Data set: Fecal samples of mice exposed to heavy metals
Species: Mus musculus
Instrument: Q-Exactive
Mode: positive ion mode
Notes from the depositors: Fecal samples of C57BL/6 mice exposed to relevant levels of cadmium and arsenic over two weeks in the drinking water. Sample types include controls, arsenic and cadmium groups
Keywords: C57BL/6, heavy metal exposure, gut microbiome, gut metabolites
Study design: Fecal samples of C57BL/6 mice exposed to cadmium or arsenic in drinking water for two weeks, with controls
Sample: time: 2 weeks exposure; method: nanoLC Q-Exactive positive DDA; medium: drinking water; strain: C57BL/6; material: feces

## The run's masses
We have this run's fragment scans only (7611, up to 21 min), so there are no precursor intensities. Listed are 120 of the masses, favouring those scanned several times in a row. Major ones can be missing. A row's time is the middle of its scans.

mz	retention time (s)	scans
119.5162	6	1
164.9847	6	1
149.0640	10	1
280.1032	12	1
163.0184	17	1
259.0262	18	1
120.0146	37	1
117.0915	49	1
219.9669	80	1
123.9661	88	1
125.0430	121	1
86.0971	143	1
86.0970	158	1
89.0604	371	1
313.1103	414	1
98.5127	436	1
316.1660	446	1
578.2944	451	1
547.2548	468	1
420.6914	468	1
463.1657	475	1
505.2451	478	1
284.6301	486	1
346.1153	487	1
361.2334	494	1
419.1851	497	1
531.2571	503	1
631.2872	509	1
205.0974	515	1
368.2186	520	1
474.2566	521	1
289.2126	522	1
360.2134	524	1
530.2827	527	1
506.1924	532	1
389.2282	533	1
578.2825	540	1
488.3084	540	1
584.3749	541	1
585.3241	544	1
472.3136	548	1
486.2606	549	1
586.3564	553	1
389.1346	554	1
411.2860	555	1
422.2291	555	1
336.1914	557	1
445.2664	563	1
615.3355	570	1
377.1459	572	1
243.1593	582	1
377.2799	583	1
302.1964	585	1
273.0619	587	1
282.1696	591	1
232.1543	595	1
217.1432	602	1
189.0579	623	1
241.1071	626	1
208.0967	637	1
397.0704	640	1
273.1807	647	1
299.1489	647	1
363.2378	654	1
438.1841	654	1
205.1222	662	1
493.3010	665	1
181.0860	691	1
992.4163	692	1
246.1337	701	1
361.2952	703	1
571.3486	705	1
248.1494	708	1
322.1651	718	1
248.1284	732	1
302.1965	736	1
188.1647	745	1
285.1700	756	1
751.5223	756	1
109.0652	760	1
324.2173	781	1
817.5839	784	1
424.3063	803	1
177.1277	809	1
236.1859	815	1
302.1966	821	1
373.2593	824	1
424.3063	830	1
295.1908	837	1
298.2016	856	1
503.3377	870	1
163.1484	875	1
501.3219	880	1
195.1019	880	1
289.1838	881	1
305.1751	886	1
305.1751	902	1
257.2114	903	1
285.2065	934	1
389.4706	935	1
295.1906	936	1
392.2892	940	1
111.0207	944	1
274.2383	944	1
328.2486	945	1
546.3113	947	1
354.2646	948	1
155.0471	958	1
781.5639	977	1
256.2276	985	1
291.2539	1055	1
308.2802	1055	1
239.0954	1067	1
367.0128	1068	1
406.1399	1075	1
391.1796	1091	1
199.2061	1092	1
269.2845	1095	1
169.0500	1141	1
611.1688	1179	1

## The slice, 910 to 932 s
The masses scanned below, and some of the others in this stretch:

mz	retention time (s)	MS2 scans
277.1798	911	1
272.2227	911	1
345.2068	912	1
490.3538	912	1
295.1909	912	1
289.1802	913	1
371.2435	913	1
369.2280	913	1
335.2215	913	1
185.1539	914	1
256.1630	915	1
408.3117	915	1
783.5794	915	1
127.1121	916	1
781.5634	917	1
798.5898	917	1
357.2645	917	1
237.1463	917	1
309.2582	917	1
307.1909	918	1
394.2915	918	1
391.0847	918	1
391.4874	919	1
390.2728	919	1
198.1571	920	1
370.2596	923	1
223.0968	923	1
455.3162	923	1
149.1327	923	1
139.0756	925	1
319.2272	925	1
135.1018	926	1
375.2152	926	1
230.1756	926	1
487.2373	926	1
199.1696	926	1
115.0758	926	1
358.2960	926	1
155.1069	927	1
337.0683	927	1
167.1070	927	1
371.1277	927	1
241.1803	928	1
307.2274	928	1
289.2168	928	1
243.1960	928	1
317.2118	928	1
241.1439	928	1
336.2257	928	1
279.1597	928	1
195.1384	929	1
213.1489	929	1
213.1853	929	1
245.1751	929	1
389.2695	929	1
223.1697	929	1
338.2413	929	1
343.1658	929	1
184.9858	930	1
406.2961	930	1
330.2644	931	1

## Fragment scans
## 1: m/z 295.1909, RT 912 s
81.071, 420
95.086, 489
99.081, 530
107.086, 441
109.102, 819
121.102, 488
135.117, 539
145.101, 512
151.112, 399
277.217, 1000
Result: The ion is C17H27O4+.
Annotated peaks:
  m/z 151.112 C10H15O+
  m/z 145.101 C11H13+
  m/z 135.117 C10H15+
  m/z 121.102 C9H13+
  m/z 109.102 C8H13+
  m/z 107.086 C8H11+
  m/z 99.081 C6H11O+
  m/z 95.086 C7H11+
  m/z 81.071 C6H9+

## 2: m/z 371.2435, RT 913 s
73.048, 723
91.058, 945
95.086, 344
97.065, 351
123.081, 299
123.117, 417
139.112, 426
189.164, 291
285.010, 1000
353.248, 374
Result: Likely formula C20H34O6 ([M+H]+, ion C20H35O6+).
Annotated peaks:
  m/z 189.164 C14H21+
  m/z 139.112 C9H15O+
  m/z 123.117 C9H15+
  m/z 123.081 C8H11O+
  m/z 97.065 C6H9O+
  m/z 95.086 C7H11+

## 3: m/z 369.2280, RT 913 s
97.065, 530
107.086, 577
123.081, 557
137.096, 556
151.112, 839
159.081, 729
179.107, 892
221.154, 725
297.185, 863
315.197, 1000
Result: Likely formula C20H32O6 ([M+H]+, ion C20H33O6+).
Annotated peaks:
  m/z 315.197 C20H27O3+
  m/z 297.185 C20H25O2+
  m/z 221.154 C14H21O2+
  m/z 179.107 C11H15O2+
  m/z 159.081 C11H11O+
  m/z 151.112 C10H15O+
  m/z 137.096 C9H13O+
  m/z 123.081 C8H11O+
  m/z 107.086 C8H11+
  m/z 97.065 C6H9O+

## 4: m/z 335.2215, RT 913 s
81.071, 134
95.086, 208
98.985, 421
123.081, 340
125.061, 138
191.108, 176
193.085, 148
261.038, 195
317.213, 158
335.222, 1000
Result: The ion is C20H31O4+.
Annotated peaks:
  m/z 335.222 C20H31O4+ (precursor)
  m/z 317.213 C20H29O3+
  m/z 191.108 C12H15O2+
  m/z 125.061 C7H9O2+
  m/z 123.081 C8H11O+
  m/z 95.086 C7H11+
  m/z 81.071 C6H9+

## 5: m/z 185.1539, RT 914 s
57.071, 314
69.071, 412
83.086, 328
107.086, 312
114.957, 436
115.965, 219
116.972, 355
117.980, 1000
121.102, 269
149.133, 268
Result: Likely formula C11H20O2 ([M+H]+, ion C11H21O2+).
Annotated peaks:
  m/z 149.133 C11H17+
  m/z 121.102 C9H13+
  m/z 107.086 C8H11+
  m/z 83.086 C6H11+
  m/z 69.071 C5H9+
  m/z 57.071 C4H9+

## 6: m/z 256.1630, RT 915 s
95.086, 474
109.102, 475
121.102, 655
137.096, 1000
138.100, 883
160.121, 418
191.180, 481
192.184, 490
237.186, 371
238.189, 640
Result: The ion is C14H23O4+. What was isolated is the M+1 isotope of that ion.

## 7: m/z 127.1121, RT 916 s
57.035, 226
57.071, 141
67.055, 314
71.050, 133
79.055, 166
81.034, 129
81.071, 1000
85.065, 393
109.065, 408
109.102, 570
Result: Likely formula C8H14O ([M+H]+, ion C8H15O+).
Annotated peaks:
  m/z 109.102 C8H13+
  m/z 85.065 C5H9O+
  m/z 81.071 C6H9+
  m/z 79.055 C6H7+
  m/z 71.050 C4H7O+
  m/z 67.055 C5H7+
  m/z 57.071 C4H9+
  m/z 57.035 C3H5O+

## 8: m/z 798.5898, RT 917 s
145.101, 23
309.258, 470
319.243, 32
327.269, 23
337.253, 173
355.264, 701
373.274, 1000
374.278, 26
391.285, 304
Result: [2M+NH4]+ of C24H38O4; probably 12-Ketolithocholic acid, CC(CCC(=O)O)C1CCC2C3CCC4CC(O)CCC4(C)C3CC(=O)C12C or a near isomer. This ion alone may not settle the call.
Annotated peaks:
  m/z 391.285 C24H39O4+
  m/z 373.274 C24H37O3+
  m/z 355.264 C24H35O2+
  m/z 337.253 C24H33O+
  m/z 309.258 C23H33+

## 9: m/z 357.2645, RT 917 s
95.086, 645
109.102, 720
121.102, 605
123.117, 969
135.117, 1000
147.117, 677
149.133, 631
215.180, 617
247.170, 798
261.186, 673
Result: Likely formula C20H36O5 ([M+H]+, ion C20H37O5+). A better scan would help confirm this.
Annotated peaks:
  m/z 261.186 C17H25O2+
  m/z 149.133 C11H17+
  m/z 147.117 C11H15+
  m/z 135.117 C10H15+
  m/z 123.117 C9H15+
  m/z 121.102 C9H13+
  m/z 109.102 C8H13+
  m/z 95.086 C7H11+

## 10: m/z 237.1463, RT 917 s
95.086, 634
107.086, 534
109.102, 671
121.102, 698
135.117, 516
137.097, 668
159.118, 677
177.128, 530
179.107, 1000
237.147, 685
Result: Best ion formula, uncertain: C12H22NaO3+. A better scan would help confirm this.
Annotated peaks:
  m/z 237.147 C12H22NaO3+ (precursor)
  m/z 177.128 C12H17O+
  m/z 159.118 C12H15+
  m/z 137.097 C9H13O+
  m/z 135.117 C10H15+
  m/z 121.102 C9H13+
  m/z 109.102 C8H13+
  m/z 107.086 C8H11+
  m/z 95.086 C7H11+

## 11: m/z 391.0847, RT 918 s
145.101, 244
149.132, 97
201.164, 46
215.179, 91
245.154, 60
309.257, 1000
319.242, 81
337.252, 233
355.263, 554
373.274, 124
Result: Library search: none. No confident formula. Fragments with one fitting formula: 149.132 C11H17+, 145.101 C11H13+.

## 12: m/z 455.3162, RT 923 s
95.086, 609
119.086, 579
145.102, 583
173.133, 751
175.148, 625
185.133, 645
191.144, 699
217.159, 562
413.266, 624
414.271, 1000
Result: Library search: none. No confident formula. Fragments with one fitting formula: 173.133 C13H17+, 145.102 C11H13+, 119.086 C9H11+, 95.086 C7H11+.

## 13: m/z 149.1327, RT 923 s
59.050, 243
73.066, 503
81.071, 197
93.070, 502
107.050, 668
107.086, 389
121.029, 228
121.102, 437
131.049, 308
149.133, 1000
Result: The ion is C11H17+.

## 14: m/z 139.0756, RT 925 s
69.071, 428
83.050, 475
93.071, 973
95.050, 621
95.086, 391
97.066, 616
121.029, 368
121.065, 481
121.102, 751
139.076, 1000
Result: Likely formula C8H10O2 ([M+H]+, ion C8H11O2+).
Annotated peaks:
  m/z 139.076 C8H11O2+ (precursor)
  m/z 121.065 C8H9O+
  m/z 97.066 C6H9O+
  m/z 95.086 C7H11+
  m/z 95.050 C6H7O+
  m/z 93.071 C7H9+
  m/z 83.050 C5H7O+
  m/z 69.071 C5H9+

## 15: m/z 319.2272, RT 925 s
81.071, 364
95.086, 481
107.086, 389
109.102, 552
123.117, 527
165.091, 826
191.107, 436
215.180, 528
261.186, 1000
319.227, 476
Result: The ion is C20H31O3+.
Annotated peaks:
  m/z 319.227 C20H31O3+ (precursor)
  m/z 261.186 C17H25O2+
  m/z 215.180 C16H23+
  m/z 191.107 C12H15O2+
  m/z 165.091 C10H13O2+
  m/z 123.117 C9H15+
  m/z 109.102 C8H13+
  m/z 107.086 C8H11+
  m/z 95.086 C7H11+
  m/z 81.071 C6H9+

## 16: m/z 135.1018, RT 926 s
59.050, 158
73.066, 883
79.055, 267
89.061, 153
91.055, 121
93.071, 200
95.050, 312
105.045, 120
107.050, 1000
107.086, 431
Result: The ion is C6H15O3+.

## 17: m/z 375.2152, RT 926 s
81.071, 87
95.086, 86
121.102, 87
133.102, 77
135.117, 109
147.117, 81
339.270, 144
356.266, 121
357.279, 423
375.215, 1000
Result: The ion is C20H32NaO5+. This ion alone may not settle the call.
Annotated peaks:
  m/z 375.215 C20H32NaO5+ (precursor)
  m/z 147.117 C11H15+
  m/z 135.117 C10H15+
  m/z 133.102 C10H13+
  m/z 121.102 C9H13+
  m/z 95.086 C7H11+
  m/z 81.071 C6H9+

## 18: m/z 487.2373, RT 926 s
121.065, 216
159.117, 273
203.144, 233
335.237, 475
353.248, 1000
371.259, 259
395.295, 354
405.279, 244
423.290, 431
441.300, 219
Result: Best ion formula, uncertain: C24H39O8S+.
Annotated peaks:
  m/z 203.144 C14H19O+
  m/z 159.117 C12H15+
  m/z 121.065 C8H9O+

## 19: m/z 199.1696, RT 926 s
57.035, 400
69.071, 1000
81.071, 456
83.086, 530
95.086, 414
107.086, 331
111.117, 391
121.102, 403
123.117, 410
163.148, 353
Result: Likely formula C12H22O2 ([M+H]+, ion C12H23O2+).
Annotated peaks:
  m/z 163.148 C12H19+
  m/z 123.117 C9H15+
  m/z 121.102 C9H13+
  m/z 111.117 C8H15+
  m/z 107.086 C8H11+
  m/z 95.086 C7H11+
  m/z 83.086 C6H11+
  m/z 81.071 C6H9+
  m/z 69.071 C5H9+
  m/z 57.035 C3H5O+
Ranked candidates for C12H22O2 [M+H]+:
  5-Dodecanolide, CCCCCCCC1CCCC(=O)O1 0.06
  oct-7-enyl 2-methylpropanoate, C=CCCCCCCOC(=O)C(C)C 0.04
  other 0.90

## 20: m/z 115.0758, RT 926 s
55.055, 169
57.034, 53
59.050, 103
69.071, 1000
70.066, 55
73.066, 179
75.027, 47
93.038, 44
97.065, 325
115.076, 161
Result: Likely formula C6H10O2 ([M+H]+, ion C6H11O2+). Class: Lactones.
Annotated peaks:
  m/z 115.076 C6H11O2+ (precursor)
  m/z 97.065 C6H9O+
  m/z 73.066 C4H9O+
  m/z 69.071 C5H9+
  m/z 59.050 C3H7O+
  m/z 57.034 C3H5O+
  m/z 55.055 C4H7+

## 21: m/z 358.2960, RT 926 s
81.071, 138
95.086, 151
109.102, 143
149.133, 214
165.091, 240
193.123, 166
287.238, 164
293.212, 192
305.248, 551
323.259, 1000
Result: Likely formula C20H36O4 ([M+NH4]+, ion C20H40NO4+).
Annotated peaks:
  m/z 323.259 C20H35O3+
  m/z 305.248 C20H33O2+
  m/z 287.238 C20H31O+
  m/z 193.123 C12H17O2+
  m/z 165.091 C10H13O2+
  m/z 149.133 C11H17+
  m/z 109.102 C8H13+
  m/z 95.086 C7H11+
  m/z 81.071 C6H9+

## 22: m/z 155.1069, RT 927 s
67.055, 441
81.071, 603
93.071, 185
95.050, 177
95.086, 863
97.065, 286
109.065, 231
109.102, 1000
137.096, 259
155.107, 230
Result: The ion is C9H15O2+.
Annotated peaks:
  m/z 155.107 C9H15O2+ (precursor)
  m/z 137.096 C9H13O+
  m/z 109.102 C8H13+
  m/z 109.065 C7H9O+
  m/z 97.065 C6H9O+
  m/z 95.086 C7H11+
  m/z 95.050 C6H7O+
  m/z 93.071 C7H9+
  m/z 81.071 C6H9+
  m/z 67.055 C5H7+

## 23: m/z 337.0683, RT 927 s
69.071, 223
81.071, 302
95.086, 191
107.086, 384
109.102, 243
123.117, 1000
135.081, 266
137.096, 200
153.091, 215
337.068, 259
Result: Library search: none. Candidate ion formulas, none certain: C15H17N2O3S2+ 0.55. If right, neutral C15H16N2O3S2, [M+H]+. Under C15H17N2O3S2+: peaks explained: 153.091 C9H13O2+, 137.096 C9H13O+, 135.081 C9H11O+, 109.102 C8H13+, 107.086 C8H11+, 95.086 C7H11+, 81.071 C6H9+, 69.071 C5H9+.

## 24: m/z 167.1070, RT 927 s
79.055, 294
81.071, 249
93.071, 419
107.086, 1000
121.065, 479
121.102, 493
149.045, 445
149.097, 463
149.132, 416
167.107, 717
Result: The ion is C10H15O2+.
Annotated peaks:
  m/z 167.107 C10H15O2+ (precursor)
  m/z 149.097 C10H13O+
  m/z 121.102 C9H13+
  m/z 121.065 C8H9O+
  m/z 107.086 C8H11+
  m/z 93.071 C7H9+
  m/z 81.071 C6H9+
  m/z 79.055 C6H7+

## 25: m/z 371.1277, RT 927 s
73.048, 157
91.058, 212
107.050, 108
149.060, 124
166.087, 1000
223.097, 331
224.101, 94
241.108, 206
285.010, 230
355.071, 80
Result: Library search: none. Candidate ion formulas, none certain: C16H23N2O6S+ 0.16. Fragments with one fitting formula: 107.050 C7H7O+.

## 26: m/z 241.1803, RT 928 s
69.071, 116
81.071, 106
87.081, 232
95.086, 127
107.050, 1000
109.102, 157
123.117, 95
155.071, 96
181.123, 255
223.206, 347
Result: Likely formula C14H24O3 ([M+H]+, ion C14H25O3+).
Annotated peaks:
  m/z 181.123 C11H17O2+
  m/z 155.071 C8H11O3+
  m/z 123.117 C9H15+
  m/z 109.102 C8H13+
  m/z 107.050 C7H7O+
  m/z 95.086 C7H11+
  m/z 87.081 C5H11O+
  m/z 81.071 C6H9+
  m/z 69.071 C5H9+

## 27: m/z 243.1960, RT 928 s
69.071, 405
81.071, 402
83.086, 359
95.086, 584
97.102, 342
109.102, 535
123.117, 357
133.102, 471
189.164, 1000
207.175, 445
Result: The ion is C14H27O3+.
Annotated peaks:
  m/z 207.175 C14H23O+
  m/z 189.164 C14H21+
  m/z 133.102 C10H13+
  m/z 123.117 C9H15+
  m/z 109.102 C8H13+
  m/z 97.102 C7H13+
  m/z 95.086 C7H11+
  m/z 83.086 C6H11+
  m/z 81.071 C6H9+
  m/z 69.071 C5H9+

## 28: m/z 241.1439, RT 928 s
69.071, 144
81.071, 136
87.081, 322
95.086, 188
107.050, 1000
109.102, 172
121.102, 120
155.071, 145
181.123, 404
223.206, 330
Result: Likely formula C13H20O4 ([M+H]+, ion C13H21O4+).
Annotated peaks:
  m/z 181.123 C11H17O2+
  m/z 155.071 C8H11O3+
  m/z 121.102 C9H13+
  m/z 109.102 C8H13+
  m/z 107.050 C7H7O+
  m/z 95.086 C7H11+
  m/z 87.081 C5H11O+
  m/z 81.071 C6H9+
  m/z 69.071 C5H9+

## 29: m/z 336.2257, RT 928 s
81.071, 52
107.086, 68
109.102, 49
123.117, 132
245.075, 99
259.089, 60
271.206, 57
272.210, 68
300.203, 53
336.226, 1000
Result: Likely formula C20H30O4 ([M+H]+, ion C20H31O4+). What was isolated is the M+1 isotope of that ion.

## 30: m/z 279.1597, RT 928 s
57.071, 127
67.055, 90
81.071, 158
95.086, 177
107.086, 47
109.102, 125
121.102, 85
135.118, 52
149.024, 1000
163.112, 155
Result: Tentative: Dibutyl phthalate (C16H22O4, [M+H]+), CCCCOC(=O)c1ccccc1C(=O)OCCCC, or a close isomer.
Annotated peaks:
  m/z 149.024 C8H5O3+
  m/z 135.118 C10H15+
  m/z 121.102 C9H13+
  m/z 109.102 C8H13+
  m/z 95.086 C7H11+
  m/z 81.071 C6H9+
  m/z 67.055 C5H7+

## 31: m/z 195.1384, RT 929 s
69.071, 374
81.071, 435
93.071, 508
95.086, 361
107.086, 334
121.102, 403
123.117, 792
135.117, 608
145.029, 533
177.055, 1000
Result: The ion is C12H19O2+.
Annotated peaks:
  m/z 135.117 C10H15+
  m/z 123.117 C9H15+
  m/z 121.102 C9H13+
  m/z 107.086 C8H11+
  m/z 95.086 C7H11+
  m/z 93.071 C7H9+
  m/z 81.071 C6H9+
  m/z 69.071 C5H9+

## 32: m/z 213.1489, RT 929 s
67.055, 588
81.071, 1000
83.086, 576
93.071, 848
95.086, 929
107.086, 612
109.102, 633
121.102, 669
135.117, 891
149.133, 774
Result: The ion is C12H21O3+.
Annotated peaks:
  m/z 149.133 C11H17+
  m/z 135.117 C10H15+
  m/z 121.102 C9H13+
  m/z 109.102 C8H13+
  m/z 107.086 C8H11+
  m/z 95.086 C7H11+
  m/z 93.071 C7H9+
  m/z 83.086 C6H11+
  m/z 81.071 C6H9+
  m/z 67.055 C5H7+

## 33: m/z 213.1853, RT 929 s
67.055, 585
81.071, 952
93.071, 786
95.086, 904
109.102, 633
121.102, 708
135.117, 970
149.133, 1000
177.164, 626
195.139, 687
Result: The ion is C13H25O2+.
Annotated peaks:
  m/z 177.164 C13H21+
  m/z 149.133 C11H17+
  m/z 135.117 C10H15+
  m/z 109.102 C8H13+
  m/z 95.086 C7H11+
  m/z 93.071 C7H9+
  m/z 81.071 C6H9+
  m/z 67.055 C5H7+

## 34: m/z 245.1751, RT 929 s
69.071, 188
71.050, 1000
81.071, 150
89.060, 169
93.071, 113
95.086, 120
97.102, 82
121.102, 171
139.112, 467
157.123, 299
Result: Likely formula C13H24O4 ([M+H]+, ion C13H25O4+).
Annotated peaks:
  m/z 157.123 C9H17O2+
  m/z 139.112 C9H15O+
  m/z 121.102 C9H13+
  m/z 97.102 C7H13+
  m/z 95.086 C7H11+
  m/z 93.071 C7H9+
  m/z 89.060 C4H9O2+
  m/z 81.071 C6H9+
  m/z 71.050 C4H7O+
  m/z 69.071 C5H9+

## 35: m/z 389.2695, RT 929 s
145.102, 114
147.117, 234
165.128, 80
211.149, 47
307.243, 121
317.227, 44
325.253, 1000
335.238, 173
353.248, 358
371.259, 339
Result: The ion is C24H37O4+.
Annotated peaks:
  m/z 371.259 C24H35O3+
  m/z 353.248 C24H33O2+
  m/z 335.238 C24H31O+
  m/z 325.253 C23H33O+
  m/z 317.227 C24H29+
  m/z 307.243 C23H31+
  m/z 211.149 C16H19+
  m/z 165.128 C11H17O+
  m/z 147.117 C11H15+
  m/z 145.102 C11H13+

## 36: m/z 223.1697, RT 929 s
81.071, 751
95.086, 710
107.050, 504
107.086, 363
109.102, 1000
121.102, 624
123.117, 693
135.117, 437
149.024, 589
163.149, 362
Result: The ion is C14H23O2+.
Annotated peaks:
  m/z 163.149 C12H19+
  m/z 135.117 C10H15+
  m/z 123.117 C9H15+
  m/z 121.102 C9H13+
  m/z 109.102 C8H13+
  m/z 107.086 C8H11+
  m/z 107.050 C7H7O+
  m/z 95.086 C7H11+
  m/z 81.071 C6H9+

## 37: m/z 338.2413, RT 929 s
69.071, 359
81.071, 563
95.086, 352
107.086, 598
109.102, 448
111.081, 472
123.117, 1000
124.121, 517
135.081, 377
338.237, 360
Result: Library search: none. No confident formula. Fragments with one fitting formula: 123.117 C9H15+, 111.081 C7H11O+, 109.102 C8H13+, 107.086 C8H11+, 95.086 C7H11+, 81.071 C6H9+, 69.071 C5H9+.

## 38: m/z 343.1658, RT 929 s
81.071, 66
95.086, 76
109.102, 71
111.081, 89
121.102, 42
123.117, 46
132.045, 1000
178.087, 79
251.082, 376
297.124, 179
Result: [M+H]+ of C19H22N2O4; a weak lead is CCOC(=O)Nc1ccccc1Cc1ccccc1NC(=O)OCC or something close to it.
Annotated peaks:
  m/z 297.124 C17H17N2O3+
  m/z 178.087 C10H12NO2+
  m/z 132.045 C8H6NO+
  m/z 123.117 C9H15+
  m/z 121.102 C9H13+
  m/z 111.081 C7H11O+
  m/z 109.102 C8H13+
  m/z 95.086 C7H11+
  m/z 81.071 C6H9+
Ranked candidates for C19H22N2O4 [M+H]+:
  CCOC(=O)Nc1ccccc1Cc1ccccc1NC(=O)OCC 0.32
  CCOC(=O)Nc1ccc(Cc2ccc(NC(=O)OCC)cc2)cc1 0.26
  CCOC(=O)Nc1ccc(Cc2ccccc2NC(=O)OCC)cc1 0.06
  other 0.36

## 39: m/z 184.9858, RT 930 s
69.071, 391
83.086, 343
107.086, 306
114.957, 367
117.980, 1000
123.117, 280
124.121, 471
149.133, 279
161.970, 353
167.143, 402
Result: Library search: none. No confident formula.

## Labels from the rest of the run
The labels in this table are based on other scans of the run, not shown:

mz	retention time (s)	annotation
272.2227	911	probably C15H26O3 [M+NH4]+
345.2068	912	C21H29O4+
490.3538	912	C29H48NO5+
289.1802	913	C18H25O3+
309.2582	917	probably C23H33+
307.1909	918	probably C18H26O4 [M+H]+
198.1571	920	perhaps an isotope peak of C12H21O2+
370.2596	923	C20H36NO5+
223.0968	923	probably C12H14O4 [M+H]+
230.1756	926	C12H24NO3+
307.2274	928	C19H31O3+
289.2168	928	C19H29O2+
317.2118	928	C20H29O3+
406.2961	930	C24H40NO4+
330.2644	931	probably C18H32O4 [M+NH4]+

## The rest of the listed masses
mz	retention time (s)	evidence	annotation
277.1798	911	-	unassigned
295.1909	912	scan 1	C17H27O4+
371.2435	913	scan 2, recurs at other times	probably C20H34O6 [M+H]+ (perhaps background, or a peak's tail)
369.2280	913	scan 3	probably C20H32O6 [M+H]+
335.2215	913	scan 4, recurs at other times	C20H31O4+ (perhaps background, or a peak's tail)
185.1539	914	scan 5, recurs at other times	probably C11H20O2 [M+H]+ (perhaps background, or a peak's tail)
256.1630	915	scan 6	perhaps an isotope peak of C14H23O4+
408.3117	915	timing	probably [M+NH4]+ of the molecule that gives 798.5898 (likely 12-Ketolithocholic acid or an isomer)
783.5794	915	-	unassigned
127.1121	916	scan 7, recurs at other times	probably C8H14O [M+H]+ (perhaps background, or a peak's tail)
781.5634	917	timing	probably [2M+H]+ of the molecule that gives 798.5898 (likely 12-Ketolithocholic acid or an isomer)
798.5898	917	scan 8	likely 12-Ketolithocholic acid or an isomer, C24H38O4 [2M+NH4]+
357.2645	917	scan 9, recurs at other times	probably C20H36O5 [M+H]+ (perhaps background, or a peak's tail)
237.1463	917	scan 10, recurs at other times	tentatively C12H22NaO3+ (perhaps background, or a peak's tail)
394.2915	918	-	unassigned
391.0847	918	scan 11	unassigned
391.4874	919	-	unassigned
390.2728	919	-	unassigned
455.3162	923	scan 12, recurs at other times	unassigned (perhaps background, or a peak's tail)
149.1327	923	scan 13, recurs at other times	probably C11H17+ (perhaps background, or a peak's tail)
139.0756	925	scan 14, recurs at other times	probably C8H10O2 [M+H]+ (perhaps background, or a peak's tail)
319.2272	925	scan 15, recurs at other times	C20H31O3+ (perhaps background, or a peak's tail)
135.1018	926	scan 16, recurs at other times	probably C6H15O3+ (perhaps background, or a peak's tail)
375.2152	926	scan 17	probably C20H32NaO5+
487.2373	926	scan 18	tentatively C24H39O8S+
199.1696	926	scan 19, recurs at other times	probably C12H22O2 [M+H]+ (perhaps background, or a peak's tail)
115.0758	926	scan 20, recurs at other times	probably C6H10O2 [M+H]+ (perhaps background, or a peak's tail)
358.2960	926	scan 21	probably C20H36O4 [M+NH4]+
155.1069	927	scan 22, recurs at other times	C9H15O2+ (perhaps background, or a peak's tail)
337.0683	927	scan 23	unassigned
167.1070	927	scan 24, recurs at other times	C10H15O2+ (perhaps background, or a peak's tail)
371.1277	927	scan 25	unassigned
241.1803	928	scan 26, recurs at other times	probably C14H24O3 [M+H]+ (perhaps background, or a peak's tail)
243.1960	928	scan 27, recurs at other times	C14H27O3+ (perhaps background, or a peak's tail)
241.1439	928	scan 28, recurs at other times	probably C13H20O4 [M+H]+ (perhaps background, or a peak's tail)
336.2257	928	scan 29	perhaps an isotope peak of C20H31O4+
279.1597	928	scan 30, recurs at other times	tentatively Dibutyl phthalate or an isomer, C16H22O4 [M+H]+, usually a lab contaminant (perhaps background, or a peak's tail)
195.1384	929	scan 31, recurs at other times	C12H19O2+ (perhaps background, or a peak's tail)
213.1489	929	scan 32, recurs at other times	C12H21O3+ (perhaps background, or a peak's tail)
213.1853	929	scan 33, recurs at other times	C13H25O2+ (perhaps background, or a peak's tail)
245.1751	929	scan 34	probably C13H24O4 [M+H]+
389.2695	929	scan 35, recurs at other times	C24H37O4+ (perhaps background, or a peak's tail)
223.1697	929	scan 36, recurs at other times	C14H23O2+ (perhaps background, or a peak's tail)
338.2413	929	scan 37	unassigned
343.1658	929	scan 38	tentatively CCOC(=O)Nc1ccccc1Cc1ccccc1NC(=O)OCC or an isomer, C19H22N2O4 [M+H]+, usually a lab contaminant
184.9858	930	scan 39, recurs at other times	unassigned (perhaps background, or a peak's tail)

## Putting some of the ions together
- At 917 s, 3 masses probably come from one molecule, likely 12-Ketolithocholic acid or an isomer (C24H38O4): 798.5898 [2M+NH4]+, 408.3117 [M+NH4]+ and 781.5634 [2M+H]+.